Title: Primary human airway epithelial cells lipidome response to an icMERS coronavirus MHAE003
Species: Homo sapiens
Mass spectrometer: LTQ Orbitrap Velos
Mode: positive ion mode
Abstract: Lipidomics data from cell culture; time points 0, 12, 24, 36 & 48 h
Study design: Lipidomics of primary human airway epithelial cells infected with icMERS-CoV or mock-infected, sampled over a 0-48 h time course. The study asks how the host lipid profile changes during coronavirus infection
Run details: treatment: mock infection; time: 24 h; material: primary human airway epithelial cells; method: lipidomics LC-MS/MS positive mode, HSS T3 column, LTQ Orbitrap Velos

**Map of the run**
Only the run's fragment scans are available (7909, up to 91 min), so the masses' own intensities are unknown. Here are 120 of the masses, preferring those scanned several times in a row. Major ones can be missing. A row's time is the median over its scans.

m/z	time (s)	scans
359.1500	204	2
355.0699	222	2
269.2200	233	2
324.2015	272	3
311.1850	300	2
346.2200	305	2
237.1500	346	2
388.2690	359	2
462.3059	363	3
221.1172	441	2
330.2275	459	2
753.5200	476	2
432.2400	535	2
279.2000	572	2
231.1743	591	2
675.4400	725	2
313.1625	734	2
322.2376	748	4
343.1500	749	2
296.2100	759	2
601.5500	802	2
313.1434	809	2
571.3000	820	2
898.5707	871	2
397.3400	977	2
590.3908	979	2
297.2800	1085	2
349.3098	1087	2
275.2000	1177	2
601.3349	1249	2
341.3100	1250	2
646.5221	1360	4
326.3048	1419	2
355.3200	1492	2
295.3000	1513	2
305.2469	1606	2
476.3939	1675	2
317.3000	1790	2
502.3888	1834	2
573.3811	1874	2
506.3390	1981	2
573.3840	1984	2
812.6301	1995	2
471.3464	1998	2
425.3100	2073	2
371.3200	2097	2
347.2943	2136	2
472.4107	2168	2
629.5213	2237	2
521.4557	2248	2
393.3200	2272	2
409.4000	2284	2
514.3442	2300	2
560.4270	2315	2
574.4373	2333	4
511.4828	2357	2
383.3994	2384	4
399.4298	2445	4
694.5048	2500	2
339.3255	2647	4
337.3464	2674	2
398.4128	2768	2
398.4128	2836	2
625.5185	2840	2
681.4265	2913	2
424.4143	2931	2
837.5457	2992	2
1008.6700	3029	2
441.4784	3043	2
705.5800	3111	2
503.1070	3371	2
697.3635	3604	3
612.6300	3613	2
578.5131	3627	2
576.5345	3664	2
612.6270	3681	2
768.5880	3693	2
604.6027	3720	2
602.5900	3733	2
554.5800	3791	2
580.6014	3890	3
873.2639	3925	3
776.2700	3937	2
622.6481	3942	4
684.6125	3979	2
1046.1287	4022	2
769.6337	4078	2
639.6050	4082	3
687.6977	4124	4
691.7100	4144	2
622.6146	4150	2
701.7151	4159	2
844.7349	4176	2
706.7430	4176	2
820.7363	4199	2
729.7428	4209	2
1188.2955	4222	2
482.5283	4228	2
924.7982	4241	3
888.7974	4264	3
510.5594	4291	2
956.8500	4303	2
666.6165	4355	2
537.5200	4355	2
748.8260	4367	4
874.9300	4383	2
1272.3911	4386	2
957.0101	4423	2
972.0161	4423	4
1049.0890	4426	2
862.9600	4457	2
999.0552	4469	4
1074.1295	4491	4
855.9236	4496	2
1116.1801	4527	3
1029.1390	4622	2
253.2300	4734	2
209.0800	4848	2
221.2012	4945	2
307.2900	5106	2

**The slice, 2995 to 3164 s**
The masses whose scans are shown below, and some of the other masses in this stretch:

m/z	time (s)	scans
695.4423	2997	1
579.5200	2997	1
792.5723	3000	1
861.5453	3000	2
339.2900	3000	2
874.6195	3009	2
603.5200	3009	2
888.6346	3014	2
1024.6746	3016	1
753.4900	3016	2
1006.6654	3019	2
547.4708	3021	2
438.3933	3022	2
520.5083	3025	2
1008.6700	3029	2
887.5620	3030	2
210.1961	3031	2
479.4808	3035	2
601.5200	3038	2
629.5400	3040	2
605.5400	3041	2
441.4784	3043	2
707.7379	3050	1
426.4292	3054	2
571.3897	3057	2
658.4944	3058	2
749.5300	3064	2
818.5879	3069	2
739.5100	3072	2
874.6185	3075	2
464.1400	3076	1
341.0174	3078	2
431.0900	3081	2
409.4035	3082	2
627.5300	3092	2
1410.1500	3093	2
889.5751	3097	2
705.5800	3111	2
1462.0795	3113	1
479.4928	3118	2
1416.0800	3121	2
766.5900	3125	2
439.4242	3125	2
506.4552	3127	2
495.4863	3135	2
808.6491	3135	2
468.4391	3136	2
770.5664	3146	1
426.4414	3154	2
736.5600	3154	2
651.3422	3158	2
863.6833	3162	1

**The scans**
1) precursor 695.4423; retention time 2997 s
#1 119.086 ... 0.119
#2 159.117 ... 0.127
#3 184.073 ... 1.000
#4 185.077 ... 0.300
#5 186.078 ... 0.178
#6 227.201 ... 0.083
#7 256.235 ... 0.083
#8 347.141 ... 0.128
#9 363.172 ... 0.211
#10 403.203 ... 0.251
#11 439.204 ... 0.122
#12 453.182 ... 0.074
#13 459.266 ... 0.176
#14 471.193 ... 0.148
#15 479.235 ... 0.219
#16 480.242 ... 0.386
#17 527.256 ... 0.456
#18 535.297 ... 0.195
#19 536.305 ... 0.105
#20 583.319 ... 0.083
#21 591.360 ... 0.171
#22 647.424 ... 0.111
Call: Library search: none. Formula: undetermined. Low-mass fragments fit 159.117 C12H15+, 119.086 C9H11+.

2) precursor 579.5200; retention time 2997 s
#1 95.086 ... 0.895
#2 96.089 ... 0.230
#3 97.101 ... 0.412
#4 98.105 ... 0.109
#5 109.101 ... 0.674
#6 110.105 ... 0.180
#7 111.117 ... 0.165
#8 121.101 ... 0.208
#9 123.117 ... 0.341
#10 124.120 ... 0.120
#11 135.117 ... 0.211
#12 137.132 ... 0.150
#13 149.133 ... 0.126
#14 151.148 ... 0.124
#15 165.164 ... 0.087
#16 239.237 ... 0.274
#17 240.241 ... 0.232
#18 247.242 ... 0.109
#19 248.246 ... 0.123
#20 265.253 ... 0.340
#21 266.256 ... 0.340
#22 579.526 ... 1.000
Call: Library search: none. Formula: undetermined. Low-mass fragments fit 135.117 C10H15+, 123.117 C9H15+, 109.101 C8H13+, 97.101 C7H13+, 95.086 C7H11+.

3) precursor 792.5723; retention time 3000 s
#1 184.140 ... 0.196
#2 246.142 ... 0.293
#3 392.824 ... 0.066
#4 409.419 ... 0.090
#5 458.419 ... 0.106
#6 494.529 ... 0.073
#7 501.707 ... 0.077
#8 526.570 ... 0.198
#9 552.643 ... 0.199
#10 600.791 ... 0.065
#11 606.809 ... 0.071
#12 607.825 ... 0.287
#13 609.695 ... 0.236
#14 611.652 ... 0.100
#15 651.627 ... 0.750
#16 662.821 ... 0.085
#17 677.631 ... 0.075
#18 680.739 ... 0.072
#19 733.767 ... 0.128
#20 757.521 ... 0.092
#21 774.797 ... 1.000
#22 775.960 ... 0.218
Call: Fragment formulas: 494.529 C33H68NO+, 458.419 C27H56NO4+. Ion formula probably C42H83NO10P+. Much of the strong signal is not assigned to this ion.

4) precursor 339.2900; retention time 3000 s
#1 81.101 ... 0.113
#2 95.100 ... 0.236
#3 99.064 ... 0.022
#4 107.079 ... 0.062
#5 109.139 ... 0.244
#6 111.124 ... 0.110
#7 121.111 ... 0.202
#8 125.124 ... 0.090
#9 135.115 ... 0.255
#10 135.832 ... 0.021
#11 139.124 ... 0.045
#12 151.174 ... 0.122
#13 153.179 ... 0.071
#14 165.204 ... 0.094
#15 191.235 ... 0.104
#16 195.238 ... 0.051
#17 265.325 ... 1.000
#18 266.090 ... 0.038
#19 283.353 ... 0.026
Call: The ion is C21H39O3+. This scan alone may not settle the call. Much of the strong signal is not assigned to this ion.

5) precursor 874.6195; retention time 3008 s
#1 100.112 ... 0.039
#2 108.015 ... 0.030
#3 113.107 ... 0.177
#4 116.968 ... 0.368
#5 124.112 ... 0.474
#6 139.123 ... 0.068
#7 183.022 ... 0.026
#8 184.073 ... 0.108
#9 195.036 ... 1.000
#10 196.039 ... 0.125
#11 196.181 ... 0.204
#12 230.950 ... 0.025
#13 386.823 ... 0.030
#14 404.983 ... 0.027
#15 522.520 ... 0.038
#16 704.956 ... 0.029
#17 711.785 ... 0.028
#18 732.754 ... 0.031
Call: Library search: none. Formula: undetermined. Low-mass fragments fit 139.123 C8H15N2+, 124.112 C8H14N+, 113.107 C6H13N2+.

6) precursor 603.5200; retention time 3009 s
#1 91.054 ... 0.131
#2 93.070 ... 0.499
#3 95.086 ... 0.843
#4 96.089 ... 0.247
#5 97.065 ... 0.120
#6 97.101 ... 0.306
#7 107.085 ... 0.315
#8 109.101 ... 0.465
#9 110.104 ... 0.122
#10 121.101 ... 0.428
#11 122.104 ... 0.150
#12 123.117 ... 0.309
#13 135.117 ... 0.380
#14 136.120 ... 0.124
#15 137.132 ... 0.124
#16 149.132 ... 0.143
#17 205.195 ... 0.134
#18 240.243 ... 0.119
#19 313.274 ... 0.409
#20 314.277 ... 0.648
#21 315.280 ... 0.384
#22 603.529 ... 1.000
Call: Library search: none. Formula: undetermined. Low-mass fragments fit 135.117 C10H15+, 121.101 C9H13+, 109.101 C8H13+, 95.086 C7H11+, 93.070 C7H9+.

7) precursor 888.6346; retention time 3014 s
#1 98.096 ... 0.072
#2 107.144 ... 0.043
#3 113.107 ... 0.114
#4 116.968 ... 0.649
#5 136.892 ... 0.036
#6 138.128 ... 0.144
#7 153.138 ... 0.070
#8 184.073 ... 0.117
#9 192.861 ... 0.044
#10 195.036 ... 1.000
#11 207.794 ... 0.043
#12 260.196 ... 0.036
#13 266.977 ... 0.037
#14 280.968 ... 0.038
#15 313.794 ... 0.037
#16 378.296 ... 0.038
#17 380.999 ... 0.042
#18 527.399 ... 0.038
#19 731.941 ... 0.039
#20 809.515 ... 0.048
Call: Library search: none. Formula: undetermined. Low-mass fragments fit 153.138 C9H17N2+, 138.128 C9H16N+, 113.107 C6H13N2+, 98.096 C6H12N+.

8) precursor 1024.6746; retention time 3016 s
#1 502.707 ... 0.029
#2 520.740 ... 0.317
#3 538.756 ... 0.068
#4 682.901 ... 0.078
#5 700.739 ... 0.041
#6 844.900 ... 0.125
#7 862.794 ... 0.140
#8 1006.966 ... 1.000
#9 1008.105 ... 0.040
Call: Ion formula probably C52H98NO18+. This ion alone may not settle the call. Much of the strong signal is not assigned to this ion.

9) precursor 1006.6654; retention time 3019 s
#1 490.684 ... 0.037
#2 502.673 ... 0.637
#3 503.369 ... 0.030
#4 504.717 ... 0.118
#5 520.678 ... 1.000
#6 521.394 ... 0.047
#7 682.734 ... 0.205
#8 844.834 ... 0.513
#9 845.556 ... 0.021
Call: The ion is C52H96NO17+. This scan alone may not settle the call. Much of the strong signal is not assigned to this ion.

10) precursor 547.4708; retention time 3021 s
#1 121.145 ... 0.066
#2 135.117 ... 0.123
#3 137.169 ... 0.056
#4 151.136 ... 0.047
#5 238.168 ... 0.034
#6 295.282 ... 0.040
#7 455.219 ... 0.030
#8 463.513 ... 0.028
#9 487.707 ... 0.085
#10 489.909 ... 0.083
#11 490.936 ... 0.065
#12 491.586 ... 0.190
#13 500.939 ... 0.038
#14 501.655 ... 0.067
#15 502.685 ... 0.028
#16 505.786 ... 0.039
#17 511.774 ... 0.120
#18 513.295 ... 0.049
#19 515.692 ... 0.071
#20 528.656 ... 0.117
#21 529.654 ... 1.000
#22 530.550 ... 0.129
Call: The ion is C35H63O4+. This scan alone may not settle the call.

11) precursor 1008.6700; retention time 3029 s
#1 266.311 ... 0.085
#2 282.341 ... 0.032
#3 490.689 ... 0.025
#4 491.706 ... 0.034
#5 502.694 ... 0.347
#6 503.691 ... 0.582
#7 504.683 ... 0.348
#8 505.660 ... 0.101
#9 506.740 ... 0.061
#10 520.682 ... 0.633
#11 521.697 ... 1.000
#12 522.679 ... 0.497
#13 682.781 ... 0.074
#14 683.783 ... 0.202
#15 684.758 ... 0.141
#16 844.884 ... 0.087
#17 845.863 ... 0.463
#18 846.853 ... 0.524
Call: Ion formula probably C52H96NO17+. The selected precursor is its M+2 isotope peak.

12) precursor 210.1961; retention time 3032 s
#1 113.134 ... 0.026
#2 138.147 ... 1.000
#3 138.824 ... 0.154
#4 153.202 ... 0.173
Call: The ion is C12H24N3+. This scan alone may not settle the call. Much of the strong signal is not assigned to this ion.

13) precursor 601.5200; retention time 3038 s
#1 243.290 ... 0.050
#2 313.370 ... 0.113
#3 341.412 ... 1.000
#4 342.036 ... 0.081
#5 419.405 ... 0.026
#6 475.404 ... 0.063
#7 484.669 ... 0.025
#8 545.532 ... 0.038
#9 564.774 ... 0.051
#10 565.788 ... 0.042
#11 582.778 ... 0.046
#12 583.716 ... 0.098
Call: The ion is C39H69O4+. This scan alone may not settle the call.

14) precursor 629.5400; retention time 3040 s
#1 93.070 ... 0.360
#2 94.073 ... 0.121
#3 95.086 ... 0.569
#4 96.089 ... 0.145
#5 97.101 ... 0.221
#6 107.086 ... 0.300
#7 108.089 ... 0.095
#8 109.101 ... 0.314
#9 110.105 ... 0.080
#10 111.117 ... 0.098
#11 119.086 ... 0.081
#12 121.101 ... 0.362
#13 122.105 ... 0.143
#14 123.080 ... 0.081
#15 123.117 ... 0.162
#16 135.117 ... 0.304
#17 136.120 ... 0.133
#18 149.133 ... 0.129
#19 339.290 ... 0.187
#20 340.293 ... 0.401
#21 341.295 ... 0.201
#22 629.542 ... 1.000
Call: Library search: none. Formula: undetermined. Low-mass fragments fit 135.117 C10H15+, 121.101 C9H13+, 109.101 C8H13+, 95.086 C7H11+, 93.070 C7H9+.

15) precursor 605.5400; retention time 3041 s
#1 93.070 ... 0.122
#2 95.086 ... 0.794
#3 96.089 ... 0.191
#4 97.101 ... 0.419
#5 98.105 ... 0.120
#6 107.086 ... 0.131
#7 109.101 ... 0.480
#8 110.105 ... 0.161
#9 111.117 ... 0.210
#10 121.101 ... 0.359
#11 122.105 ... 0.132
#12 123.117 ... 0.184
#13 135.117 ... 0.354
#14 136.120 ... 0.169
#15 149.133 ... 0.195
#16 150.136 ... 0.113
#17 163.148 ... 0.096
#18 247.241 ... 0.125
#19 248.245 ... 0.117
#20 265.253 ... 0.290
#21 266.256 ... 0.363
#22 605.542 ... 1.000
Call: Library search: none. Formula: undetermined. Low-mass fragments fit 135.117 C10H15+, 121.101 C9H13+, 109.101 C8H13+, 97.101 C7H13+, 95.086 C7H11+.

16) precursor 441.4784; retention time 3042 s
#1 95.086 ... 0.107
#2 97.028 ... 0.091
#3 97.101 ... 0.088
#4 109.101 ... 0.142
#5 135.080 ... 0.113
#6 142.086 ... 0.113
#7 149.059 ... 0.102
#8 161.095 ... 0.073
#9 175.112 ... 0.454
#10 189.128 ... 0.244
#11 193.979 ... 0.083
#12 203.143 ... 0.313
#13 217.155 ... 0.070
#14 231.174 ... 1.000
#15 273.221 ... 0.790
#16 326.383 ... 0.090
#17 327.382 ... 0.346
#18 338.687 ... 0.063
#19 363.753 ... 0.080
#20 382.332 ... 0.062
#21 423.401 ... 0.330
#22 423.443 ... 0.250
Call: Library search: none. Formula: undetermined. Low-mass fragments fit 109.101 C8H13+, 97.101 C7H13+, 95.086 C7H11+.

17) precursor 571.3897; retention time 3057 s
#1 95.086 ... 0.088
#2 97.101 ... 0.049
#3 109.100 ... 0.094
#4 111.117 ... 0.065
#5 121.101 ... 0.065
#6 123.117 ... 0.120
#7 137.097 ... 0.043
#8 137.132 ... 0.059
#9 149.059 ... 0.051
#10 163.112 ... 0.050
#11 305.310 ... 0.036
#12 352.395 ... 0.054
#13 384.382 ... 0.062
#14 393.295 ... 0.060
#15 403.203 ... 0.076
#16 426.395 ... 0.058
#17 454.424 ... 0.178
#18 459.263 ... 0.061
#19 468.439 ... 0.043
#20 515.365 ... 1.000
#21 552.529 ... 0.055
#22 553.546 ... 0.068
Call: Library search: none. Formula: undetermined. Low-mass fragments fit 123.117 C9H15+, 121.101 C9H13+, 111.117 C8H15+, 95.086 C7H11+.

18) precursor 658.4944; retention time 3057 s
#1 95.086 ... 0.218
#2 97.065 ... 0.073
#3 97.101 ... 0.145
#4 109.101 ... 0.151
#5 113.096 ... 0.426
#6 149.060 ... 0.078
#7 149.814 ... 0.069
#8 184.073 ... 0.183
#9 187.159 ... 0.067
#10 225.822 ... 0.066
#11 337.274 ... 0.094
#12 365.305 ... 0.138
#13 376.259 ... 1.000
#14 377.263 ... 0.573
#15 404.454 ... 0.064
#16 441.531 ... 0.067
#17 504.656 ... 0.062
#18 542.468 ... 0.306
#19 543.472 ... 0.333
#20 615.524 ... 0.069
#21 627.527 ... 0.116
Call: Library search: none. Candidate ion formulas, none certain: C40H69NO4P+, score 0.14. Low-mass fragments fit 109.101 C8H13+, 97.101 C7H13+, 95.086 C7H11+.

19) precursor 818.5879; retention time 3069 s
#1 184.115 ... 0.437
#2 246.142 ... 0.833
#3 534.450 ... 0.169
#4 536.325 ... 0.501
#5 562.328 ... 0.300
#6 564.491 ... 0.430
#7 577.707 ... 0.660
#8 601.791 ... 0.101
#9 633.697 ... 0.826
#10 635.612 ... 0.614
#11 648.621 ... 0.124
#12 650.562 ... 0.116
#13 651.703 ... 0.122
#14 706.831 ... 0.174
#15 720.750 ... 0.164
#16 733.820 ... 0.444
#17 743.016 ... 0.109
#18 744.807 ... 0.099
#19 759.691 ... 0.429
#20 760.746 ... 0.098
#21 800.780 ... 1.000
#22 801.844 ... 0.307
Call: Ion formula probably C44H85NO10P+. This scan alone may not settle the call. Much of the strong signal is not assigned to this ion.

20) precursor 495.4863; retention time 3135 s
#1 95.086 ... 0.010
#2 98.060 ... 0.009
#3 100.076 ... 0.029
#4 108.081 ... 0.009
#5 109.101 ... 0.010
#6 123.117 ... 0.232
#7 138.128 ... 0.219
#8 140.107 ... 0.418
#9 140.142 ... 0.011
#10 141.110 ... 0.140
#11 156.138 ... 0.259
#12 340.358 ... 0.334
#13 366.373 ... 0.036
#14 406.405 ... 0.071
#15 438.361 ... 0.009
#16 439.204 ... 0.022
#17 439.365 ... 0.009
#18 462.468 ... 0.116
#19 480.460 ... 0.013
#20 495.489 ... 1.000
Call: Assigned ions: 406.405 C27H52NO+, 340.358 C22H46NO+, 156.138 C9H18NO+, 140.107 C8H14NO+, 138.128 C9H16N+, 123.117 C9H15+. C31H63N2O2+; most likely C31H62N2O2 as [M+H]+. No structure assigned. Confidence 0.92.
Chance of each structure for C31H62N2O2 [M+H]+:
- CCCCCCCCCCCCCCCCCCCCCC(=O)NC1CC(C)(C)N(O)C(C)(C)C1 (in silico) 0.22
- something else 0.78

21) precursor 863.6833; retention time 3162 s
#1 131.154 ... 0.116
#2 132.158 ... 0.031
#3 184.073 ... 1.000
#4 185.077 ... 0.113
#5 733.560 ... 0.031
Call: Assigned product ions: 184.073 C5H15NO4P+, 131.154 C7H19N2+. Probably PS O-41:1, C47H92NO9P, as [M+NH4]+. Confidence 0.82.

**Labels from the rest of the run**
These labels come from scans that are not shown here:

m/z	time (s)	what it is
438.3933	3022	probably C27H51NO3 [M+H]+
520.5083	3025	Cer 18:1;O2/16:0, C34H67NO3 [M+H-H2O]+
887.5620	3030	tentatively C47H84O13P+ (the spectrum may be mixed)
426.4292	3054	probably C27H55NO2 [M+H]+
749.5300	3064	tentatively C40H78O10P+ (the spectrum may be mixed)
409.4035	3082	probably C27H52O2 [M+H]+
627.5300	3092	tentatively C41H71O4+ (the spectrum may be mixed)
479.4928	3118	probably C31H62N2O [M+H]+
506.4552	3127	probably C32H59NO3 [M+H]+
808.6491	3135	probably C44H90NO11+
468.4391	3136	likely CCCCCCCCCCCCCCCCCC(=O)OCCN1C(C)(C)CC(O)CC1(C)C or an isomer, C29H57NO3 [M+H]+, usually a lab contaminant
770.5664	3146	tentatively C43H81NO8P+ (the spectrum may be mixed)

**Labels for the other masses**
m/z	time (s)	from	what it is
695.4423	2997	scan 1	unknown
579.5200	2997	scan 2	unknown
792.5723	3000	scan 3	tentatively C42H83NO10P+ (the spectrum may be mixed)
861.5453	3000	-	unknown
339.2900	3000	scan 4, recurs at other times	probably C21H39O3+ (the spectrum may be mixed) (perhaps background, or a peak's tail)
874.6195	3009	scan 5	unknown
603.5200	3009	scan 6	unknown
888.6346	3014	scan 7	unknown
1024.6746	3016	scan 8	tentatively C52H98NO18+ (the spectrum may be mixed)
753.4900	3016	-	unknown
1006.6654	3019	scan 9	probably C52H96NO17+ (the spectrum may be mixed)
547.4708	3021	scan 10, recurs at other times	probably C35H63O4+ (perhaps background, or a peak's tail)
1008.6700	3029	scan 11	perhaps an isotope peak of C52H96NO17+
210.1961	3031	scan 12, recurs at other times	probably C12H24N3+ (the spectrum may be mixed) (perhaps background, or a peak's tail)
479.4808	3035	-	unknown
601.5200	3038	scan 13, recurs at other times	probably C39H69O4+ (perhaps background, or a peak's tail)
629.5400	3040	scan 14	unknown
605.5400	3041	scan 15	unknown
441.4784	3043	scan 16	unknown
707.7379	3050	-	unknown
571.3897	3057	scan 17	unknown
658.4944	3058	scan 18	unknown
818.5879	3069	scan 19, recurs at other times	tentatively C44H85NO10P+ (the spectrum may be mixed) (perhaps background, or a peak's tail)
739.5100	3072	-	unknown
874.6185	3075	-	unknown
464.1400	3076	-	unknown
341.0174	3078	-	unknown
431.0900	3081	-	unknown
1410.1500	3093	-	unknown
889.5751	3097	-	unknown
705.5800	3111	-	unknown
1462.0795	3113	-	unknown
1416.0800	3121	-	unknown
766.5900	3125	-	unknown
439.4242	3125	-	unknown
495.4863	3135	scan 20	probably C31H62N2O2 [M+H]+
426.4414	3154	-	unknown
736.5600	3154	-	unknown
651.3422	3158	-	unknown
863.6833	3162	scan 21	likely PS O-41:1, C47H92NO9P [M+NH4]+